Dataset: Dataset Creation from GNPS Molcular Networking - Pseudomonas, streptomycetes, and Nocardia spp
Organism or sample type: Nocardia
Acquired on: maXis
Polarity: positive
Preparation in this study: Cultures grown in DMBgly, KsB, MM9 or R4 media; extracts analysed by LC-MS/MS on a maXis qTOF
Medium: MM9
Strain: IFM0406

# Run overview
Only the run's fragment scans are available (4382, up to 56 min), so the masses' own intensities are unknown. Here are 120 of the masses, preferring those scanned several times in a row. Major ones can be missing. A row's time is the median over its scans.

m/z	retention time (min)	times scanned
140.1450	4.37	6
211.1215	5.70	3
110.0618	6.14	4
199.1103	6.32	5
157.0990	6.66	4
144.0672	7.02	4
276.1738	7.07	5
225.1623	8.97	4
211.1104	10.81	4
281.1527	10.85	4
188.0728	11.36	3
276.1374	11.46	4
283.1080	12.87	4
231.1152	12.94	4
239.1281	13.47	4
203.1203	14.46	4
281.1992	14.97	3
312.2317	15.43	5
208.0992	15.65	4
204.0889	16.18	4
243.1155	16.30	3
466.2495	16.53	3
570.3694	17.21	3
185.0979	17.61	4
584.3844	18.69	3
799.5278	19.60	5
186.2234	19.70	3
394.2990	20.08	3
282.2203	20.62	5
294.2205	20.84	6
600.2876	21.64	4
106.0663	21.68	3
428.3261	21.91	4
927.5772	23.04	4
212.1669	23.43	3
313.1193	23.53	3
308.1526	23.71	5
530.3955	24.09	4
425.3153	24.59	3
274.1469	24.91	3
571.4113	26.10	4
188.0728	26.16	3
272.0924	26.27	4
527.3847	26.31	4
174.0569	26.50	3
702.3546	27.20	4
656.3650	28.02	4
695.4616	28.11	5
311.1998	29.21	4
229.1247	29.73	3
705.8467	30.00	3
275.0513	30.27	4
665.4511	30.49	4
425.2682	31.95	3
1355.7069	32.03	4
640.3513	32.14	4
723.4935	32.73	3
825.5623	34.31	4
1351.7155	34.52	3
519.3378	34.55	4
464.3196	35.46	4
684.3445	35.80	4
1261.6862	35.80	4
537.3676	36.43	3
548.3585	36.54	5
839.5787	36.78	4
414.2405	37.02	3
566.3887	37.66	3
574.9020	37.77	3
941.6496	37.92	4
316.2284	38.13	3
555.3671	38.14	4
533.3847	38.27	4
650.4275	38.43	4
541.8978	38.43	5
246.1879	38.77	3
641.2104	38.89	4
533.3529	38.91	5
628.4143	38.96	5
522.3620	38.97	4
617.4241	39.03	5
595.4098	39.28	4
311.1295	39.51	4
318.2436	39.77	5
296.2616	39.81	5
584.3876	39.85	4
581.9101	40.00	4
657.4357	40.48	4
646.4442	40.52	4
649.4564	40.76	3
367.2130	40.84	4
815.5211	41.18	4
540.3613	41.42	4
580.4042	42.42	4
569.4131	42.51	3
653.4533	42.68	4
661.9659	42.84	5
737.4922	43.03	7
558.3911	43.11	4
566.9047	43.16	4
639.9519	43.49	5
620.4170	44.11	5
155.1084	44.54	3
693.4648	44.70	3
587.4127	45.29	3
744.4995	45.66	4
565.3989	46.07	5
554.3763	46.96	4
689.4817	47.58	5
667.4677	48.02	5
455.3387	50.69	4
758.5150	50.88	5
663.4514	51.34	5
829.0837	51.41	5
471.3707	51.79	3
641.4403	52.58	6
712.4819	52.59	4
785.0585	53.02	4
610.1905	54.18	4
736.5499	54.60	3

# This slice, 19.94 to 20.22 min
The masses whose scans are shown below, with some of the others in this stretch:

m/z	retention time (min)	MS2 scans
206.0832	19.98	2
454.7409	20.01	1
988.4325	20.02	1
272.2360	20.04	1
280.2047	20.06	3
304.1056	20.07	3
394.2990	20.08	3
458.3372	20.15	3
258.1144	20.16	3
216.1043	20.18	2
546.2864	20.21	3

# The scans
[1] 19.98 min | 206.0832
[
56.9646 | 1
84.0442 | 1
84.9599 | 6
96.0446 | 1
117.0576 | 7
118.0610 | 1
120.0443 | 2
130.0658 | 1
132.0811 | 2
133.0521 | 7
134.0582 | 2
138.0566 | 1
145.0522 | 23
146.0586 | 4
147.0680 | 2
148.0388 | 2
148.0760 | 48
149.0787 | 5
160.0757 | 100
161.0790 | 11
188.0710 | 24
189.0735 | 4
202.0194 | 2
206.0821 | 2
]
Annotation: C11H12NO3+; most likely C11H11NO3 as [M+H]+. No structure assigned. (p = 1.00). Likely class: Indoles and derivatives.
Peaks: 206.0821: C11H12NO3+ (precursor) | 188.0710: C11H10NO2+ (loss of H2O) | 160.0757: C10H10NO+ (loss of CH2O2) | 148.0760: C9H10NO+ (loss of C2H2O2) | 145.0522: C9H7NO+•

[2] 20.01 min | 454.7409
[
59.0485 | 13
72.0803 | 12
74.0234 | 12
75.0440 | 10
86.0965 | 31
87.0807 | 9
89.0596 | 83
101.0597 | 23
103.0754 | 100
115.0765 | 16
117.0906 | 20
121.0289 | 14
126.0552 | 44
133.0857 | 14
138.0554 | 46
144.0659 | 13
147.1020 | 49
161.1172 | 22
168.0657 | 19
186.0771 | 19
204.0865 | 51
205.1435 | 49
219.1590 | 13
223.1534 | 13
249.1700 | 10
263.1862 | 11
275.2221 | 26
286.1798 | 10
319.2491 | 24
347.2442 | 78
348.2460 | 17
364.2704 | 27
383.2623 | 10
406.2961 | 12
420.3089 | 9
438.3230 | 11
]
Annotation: Low-mass fragments fit 144.0659 C6H10NO3+, 115.0765 C6H11O2+, 89.0596 C4H9O2+, 86.0965 C5H12N+, 75.0440 C3H7O2+, 74.0234 C2H4NO2+, 72.0803 C4H10N+, 59.0485 C3H7O+.

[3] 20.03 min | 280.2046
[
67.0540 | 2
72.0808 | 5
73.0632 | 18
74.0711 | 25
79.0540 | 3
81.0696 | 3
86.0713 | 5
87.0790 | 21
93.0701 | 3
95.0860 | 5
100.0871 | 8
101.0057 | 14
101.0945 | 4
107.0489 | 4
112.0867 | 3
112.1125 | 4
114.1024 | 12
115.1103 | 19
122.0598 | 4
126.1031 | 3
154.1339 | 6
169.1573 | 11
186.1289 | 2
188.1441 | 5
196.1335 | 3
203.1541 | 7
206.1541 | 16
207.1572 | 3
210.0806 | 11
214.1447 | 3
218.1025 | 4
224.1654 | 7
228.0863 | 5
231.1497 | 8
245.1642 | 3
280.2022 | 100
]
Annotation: Tentative formulas, best first: C15H26N3O2+ 0.80. The first would be C15H25N3O2 as [M+H]+. If C15H26N3O2+: assigned ions: 245.1642 C15H21N2O+, 231.1497 C14H19N2O+, 224.1654 C13H22NO2+, 206.1541 C13H20NO+, 203.1541 C13H19N2+, 196.1335 C11H18NO2+, 188.1441 C13H18N+, 186.1289 C13H16N+, 154.1339 C8H16N3+, 126.1031 C6H12N3+, 122.0598 C7H8NO+, 114.1024 C5H12N3+, 112.1125 C7H14N+, 112.0867 C5H10N3+, 107.0489 C7H7O+, 100.0871 C4H10N3+, 95.0860 C7H11+, 93.0701 C7H9+, 86.0713 C3H8N3+, 81.0696 C6H9+, 79.0540 C6H7+, 72.0808 C4H10N+, 67.0540 C5H7+. Losses from the precursor: H2O + NH3 to 245.1642.

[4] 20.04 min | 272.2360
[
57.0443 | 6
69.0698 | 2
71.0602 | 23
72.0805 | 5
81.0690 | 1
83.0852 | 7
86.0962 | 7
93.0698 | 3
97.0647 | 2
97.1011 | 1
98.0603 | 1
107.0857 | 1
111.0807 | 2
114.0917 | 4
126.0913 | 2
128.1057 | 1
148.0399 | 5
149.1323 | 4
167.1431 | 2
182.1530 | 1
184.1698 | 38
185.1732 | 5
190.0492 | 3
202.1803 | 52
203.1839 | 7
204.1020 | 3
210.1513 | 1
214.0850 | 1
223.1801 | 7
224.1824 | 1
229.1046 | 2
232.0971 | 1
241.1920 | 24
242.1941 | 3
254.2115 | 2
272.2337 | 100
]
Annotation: Tentative formulas, best first: C14H30N3O2+ 0.26. Losses from the precursor: CH5N to 241.1920. Low-mass fragments fit 149.1323 C11H17+, 86.0962 C5H12N+, 83.0852 C6H11+, 72.0805 C4H10N+, 71.0602 C3H7N2+, 57.0443 C2H5N2+.

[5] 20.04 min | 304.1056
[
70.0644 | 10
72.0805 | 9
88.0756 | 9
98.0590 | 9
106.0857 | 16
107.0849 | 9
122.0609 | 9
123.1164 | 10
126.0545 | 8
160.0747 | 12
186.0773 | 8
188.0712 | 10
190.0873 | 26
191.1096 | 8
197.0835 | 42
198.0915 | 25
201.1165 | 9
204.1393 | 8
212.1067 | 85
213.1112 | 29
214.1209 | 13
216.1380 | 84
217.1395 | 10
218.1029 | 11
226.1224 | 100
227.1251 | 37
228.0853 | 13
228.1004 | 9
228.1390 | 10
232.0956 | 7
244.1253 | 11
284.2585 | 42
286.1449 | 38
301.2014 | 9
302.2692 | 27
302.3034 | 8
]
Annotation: Losses from the precursor: C3H2O3 to 218.1029. Low-mass fragments fit 123.1164 C9H15+, 122.0609 C7H8NO+, 106.0857 C4H12NO2+, 88.0756 C4H10NO+, 72.0805 C4H10N+, 70.0644 C4H8N+.

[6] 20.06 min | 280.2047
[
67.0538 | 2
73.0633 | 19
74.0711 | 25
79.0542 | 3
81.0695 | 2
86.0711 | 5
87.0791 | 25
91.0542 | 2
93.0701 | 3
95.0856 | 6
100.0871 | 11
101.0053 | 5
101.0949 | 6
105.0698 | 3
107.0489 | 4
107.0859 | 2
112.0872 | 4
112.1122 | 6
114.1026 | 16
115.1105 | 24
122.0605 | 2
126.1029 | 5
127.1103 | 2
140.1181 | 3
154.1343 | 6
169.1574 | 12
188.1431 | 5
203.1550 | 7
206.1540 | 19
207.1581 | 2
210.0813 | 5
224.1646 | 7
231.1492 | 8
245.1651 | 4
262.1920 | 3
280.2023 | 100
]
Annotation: Tentative formulas, best first: C15H26N3O2+ 0.83. The first would be C15H25N3O2 as [M+H]+. If C15H26N3O2+: assigned product ions: 262.1920 C15H24N3O+, 245.1651 C15H21N2O+, 231.1492 C14H19N2O+, 224.1646 C13H22NO2+, 206.1540 C13H20NO+, 203.1550 C13H19N2+, 188.1431 C13H18N+, 154.1343 C8H16N3+, 140.1181 C7H14N3+, 126.1029 C6H12N3+, 122.0605 C7H8NO+, 114.1026 C5H12N3+, 112.1122 C7H14N+, 112.0872 C5H10N3+, 107.0859 C8H11+, 107.0489 C7H7O+, 105.0698 C8H9+, 100.0871 C4H10N3+, 95.0856 C7H11+, 93.0701 C7H9+, 91.0542 C7H7+, 86.0711 C3H8N3+, 81.0695 C6H9+, 79.0542 C6H7+, 67.0538 C5H7+. Losses from the precursor: H2O to 262.1920, H2O + NH3 to 245.1651.

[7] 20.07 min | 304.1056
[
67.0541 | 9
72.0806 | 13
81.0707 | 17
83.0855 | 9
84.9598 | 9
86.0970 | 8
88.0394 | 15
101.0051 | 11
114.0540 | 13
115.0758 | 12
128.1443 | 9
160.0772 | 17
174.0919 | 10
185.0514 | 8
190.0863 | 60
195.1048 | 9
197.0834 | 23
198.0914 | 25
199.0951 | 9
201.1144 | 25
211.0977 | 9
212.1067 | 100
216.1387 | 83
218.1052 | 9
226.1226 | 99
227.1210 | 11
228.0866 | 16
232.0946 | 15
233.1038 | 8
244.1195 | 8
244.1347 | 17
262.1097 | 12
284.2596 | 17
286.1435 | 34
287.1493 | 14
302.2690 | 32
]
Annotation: Low-mass fragments fit 128.1443 C8H18N+, 88.0394 C3H6NO2+, 86.0970 C5H12N+, 83.0855 C6H11+, 81.0707 C6H9+, 72.0806 C4H10N+, 67.0541 C5H7+.

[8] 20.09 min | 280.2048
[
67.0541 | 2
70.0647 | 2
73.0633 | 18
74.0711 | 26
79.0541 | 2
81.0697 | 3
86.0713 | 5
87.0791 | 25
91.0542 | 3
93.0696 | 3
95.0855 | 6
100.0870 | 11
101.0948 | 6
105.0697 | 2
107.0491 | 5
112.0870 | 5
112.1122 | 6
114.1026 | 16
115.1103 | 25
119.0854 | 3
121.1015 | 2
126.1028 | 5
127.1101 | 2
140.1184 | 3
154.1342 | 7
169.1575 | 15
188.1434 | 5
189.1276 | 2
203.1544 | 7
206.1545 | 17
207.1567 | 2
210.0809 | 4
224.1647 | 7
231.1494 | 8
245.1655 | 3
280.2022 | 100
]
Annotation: Tentative formulas, best first: C15H26N3O2+ 0.86. The first would be C15H25N3O2 as [M+H]+. If C15H26N3O2+: fragments: 245.1655 C15H21N2O+, 231.1494 C14H19N2O+, 224.1647 C13H22NO2+, 206.1545 C13H20NO+, 203.1544 C13H19N2+, 189.1276 C13H17O+, 188.1434 C13H18N+, 154.1342 C8H16N3+, 140.1184 C7H14N3+, 126.1028 C6H12N3+, 121.1015 C9H13+, 119.0854 C9H11+, 114.1026 C5H12N3+, 112.1122 C7H14N+, 112.0870 C5H10N3+, 107.0491 C7H7O+, 105.0697 C8H9+, 100.0870 C4H10N3+, 95.0855 C7H11+, 93.0696 C7H9+, 91.0542 C7H7+, 86.0713 C3H8N3+, 81.0697 C6H9+, 79.0541 C6H7+, 70.0647 C4H8N+, 67.0541 C5H7+. Losses from the precursor: H2O + NH3 to 245.1655.

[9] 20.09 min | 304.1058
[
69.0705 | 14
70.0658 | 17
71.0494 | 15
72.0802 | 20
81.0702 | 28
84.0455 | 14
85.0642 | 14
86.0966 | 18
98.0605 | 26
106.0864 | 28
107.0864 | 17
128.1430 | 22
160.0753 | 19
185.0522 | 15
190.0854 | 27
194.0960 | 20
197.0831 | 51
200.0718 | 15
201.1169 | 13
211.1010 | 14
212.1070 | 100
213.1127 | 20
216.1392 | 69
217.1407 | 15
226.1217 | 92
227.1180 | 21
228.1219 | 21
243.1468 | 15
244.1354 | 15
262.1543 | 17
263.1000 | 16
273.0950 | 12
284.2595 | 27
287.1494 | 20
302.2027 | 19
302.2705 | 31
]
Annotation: Low-mass fragments fit 128.1430 C8H18N+, 107.0864 C8H11+, 106.0864 C4H12NO2+, 86.0966 C5H12N+, 84.0455 C4H6NO+, 81.0702 C6H9+, 72.0802 C4H10N+, 70.0658 C4H8N+, 69.0705 C5H9+.

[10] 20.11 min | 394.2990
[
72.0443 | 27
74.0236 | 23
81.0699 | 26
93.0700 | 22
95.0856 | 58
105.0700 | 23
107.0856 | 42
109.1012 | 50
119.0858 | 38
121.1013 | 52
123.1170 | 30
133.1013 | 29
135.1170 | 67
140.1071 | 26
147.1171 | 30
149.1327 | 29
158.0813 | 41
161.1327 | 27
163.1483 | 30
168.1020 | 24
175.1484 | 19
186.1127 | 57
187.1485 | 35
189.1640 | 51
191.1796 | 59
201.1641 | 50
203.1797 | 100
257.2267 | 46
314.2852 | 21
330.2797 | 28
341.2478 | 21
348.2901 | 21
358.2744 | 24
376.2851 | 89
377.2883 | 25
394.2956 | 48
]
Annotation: The ion is C23H40NO4+. (p = 1.00).
Peaks: 394.2956: C23H40NO4+ (precursor) | 376.2851: C23H38NO3+ (loss of H2O) | 358.2744: C23H36NO2+ (loss of 2 H2O) | 348.2901: C22H38NO2+ (loss of CH2O2) | 341.2478: C23H33O2+ (loss of 2 H2O + NH3) | 330.2797: C22H36NO+ (loss of CH2O2 + H2O) | 314.2852: C22H36N+ (loss of CH4O4) | 257.2267: C19H29+ | 203.1797: C15H23+ | 201.1641: C15H21+ | 191.1796: C14H23+ | 189.1640: C14H21+ | 187.1485: C14H19+ | 186.1127: C9H16NO3+ | 175.1484: C13H19+ | 168.1020: C9H14NO2+ | 163.1483: C12H19+ | 161.1327: C12H17+ | 158.0813: C7H12NO3+ | 149.1327: C11H17+ | 147.1171: C11H15+ | 140.1071: C8H14NO+ | 135.1170: C10H15+ | 133.1013: C10H13+ | 123.1170: C9H15+ | 121.1013: C9H13+ | 119.0858: C9H11+ | 109.1012: C8H13+ | 107.0856: C8H11+ | 105.0700: C8H9+ | 95.0856: C7H11+ | 93.0700: C7H9+ | 81.0699: C6H9+ | 74.0236: C2H4NO2+ | 72.0443: C3H6NO+

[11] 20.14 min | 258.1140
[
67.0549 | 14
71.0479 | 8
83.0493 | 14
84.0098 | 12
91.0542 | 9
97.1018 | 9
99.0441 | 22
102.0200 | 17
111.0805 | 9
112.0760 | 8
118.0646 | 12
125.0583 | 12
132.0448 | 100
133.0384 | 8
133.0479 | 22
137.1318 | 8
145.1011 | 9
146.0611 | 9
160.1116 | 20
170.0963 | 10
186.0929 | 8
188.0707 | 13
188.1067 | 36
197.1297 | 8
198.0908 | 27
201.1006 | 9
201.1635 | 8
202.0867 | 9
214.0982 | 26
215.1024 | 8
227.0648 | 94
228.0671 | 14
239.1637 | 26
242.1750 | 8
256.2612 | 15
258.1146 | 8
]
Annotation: Best ion formula, uncertain: C15H16NO3+. A better scan would help confirm this. (p = 0.89).
Peaks: 258.1146: C15H16NO3+ (precursor) | 214.0982: C14H14O2+• | 202.0867: C12H12NO2+ (loss of C3H4O) | 198.0908: C13H12NO+ (loss of C2H4O2) | 188.1067: C12H14NO+ (loss of C3H2O2) | 188.0707: C11H10NO2+ (loss of C4H6O) | 170.0963: C12H12N+ (loss of C3H4O3) | 160.1116: C11H14N+ (loss of C4H2O3) | 146.0611: C9H8NO+ | 145.1011: C11H13+ | 132.0448: C8H6NO+ | 118.0646: C8H8N+ | 112.0760: C6H10NO+ | 111.0805: C7H11O+ | 99.0441: C5H7O2+ | 91.0542: C7H7+ | 83.0493: C5H7O+ | 67.0549: C5H7+

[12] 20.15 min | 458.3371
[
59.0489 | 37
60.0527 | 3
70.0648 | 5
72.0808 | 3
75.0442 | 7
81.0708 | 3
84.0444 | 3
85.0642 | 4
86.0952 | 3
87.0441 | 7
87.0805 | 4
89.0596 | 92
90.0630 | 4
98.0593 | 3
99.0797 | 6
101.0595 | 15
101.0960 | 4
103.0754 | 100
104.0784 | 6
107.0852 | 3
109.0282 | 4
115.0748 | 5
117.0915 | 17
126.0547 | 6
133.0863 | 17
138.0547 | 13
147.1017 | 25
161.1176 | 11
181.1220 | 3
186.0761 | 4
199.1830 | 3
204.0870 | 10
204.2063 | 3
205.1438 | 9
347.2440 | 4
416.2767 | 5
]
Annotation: C21H48NO9+; most likely C21H44O9 as [M+NH4]+. No structure assigned. (p = 0.93). Likely class: Organooxygen compounds.
Peaks: 347.2440: C18H35O6+ | 205.1438: C10H21O4+ | 204.0870: C8H14NO5+ | 161.1176: C8H17O3+ | 147.1017: C7H15O3+ | 133.0863: C6H13O3+ | 117.0915: C6H13O2+ | 115.0748: C6H11O2+ | 109.0282: C6H5O2+ | 103.0754: C5H11O2+ | 101.0960: C6H13O+ | 101.0595: C5H9O2+ | 99.0797: C6H11O+ | 89.0596: C4H9O2+ | 87.0441: C4H7O2+ | 85.0642: C5H9O+ | 75.0442: C3H7O2+ | 59.0489: C3H7O+
Ranked candidates for C21H44O9 [M+NH4]+: CCCCOCCOCCOCCOCCOCCOCCOCCOCCOC, p=0.17 | none of these, p=0.83

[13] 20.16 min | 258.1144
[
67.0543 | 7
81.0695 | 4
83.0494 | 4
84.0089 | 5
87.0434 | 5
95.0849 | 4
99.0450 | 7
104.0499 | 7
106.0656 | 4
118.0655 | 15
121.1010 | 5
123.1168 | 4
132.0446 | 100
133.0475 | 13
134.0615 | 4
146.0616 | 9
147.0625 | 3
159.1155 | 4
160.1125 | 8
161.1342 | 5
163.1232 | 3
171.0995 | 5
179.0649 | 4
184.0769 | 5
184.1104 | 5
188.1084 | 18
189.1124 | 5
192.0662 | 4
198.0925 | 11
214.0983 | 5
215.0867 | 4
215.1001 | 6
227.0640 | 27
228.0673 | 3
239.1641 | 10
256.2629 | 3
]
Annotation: C15H16NO3+; most likely C15H15NO3 as [M+H]+. No structure assigned. (p = 0.72).
Peaks: 198.0925: C13H12NO+ (loss of C2H4O2) | 188.1084: C12H14NO+ (loss of C3H2O2) | 184.0769: C12H10NO+ (loss of C3H6O2) | 160.1125: C11H14N+ (loss of C4H2O3) | 132.0446: C8H6NO+ | 121.1010: C9H13+ | 118.0655: C8H8N+ | 104.0499: C7H6N+ | 99.0450: C5H7O2+ | 95.0849: C7H11+ | 87.0434: C4H7O2+ | 84.0089: C3H2NO2+ | 67.0543: C5H7+

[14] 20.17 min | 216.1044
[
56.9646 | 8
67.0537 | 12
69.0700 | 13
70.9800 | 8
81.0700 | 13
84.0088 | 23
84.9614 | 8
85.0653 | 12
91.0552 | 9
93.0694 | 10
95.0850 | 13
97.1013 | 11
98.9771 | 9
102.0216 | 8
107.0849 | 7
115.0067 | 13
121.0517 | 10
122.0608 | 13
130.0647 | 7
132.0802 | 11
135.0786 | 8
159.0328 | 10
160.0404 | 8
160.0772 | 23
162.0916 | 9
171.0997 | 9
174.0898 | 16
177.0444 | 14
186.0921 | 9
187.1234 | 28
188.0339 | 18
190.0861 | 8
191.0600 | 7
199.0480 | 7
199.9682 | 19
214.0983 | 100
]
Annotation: Best ion formula, uncertain: C13H14NO2+. A better scan would help confirm this.

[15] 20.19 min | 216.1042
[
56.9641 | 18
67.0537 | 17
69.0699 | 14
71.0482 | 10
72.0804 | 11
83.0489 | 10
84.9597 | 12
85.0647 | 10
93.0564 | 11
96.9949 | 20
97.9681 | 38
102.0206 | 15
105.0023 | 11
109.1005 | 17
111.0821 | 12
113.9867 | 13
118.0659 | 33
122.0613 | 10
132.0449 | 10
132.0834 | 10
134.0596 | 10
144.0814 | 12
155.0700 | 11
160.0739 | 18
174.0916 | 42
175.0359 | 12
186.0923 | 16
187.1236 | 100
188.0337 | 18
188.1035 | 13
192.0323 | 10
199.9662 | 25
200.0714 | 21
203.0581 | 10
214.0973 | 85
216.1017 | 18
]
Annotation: C13H14NO2+; most likely C13H13NO2 as [M+H]+. No structure assigned. Much of the strong signal is not assigned to this ion.

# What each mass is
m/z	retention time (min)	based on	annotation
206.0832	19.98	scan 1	probably C11H11NO3 [M+H]+
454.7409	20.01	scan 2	not assigned
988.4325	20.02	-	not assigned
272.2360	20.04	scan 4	not assigned
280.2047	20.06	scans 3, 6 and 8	not assigned
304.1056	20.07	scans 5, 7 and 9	not assigned
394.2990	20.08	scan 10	C23H40NO4+
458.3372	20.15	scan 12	probably C21H44O9 [M+NH4]+
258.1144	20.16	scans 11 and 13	probably C15H15NO3 [M+H]+
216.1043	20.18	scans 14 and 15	probably C13H13NO2 [M+H]+ (the spectrum may be mixed)
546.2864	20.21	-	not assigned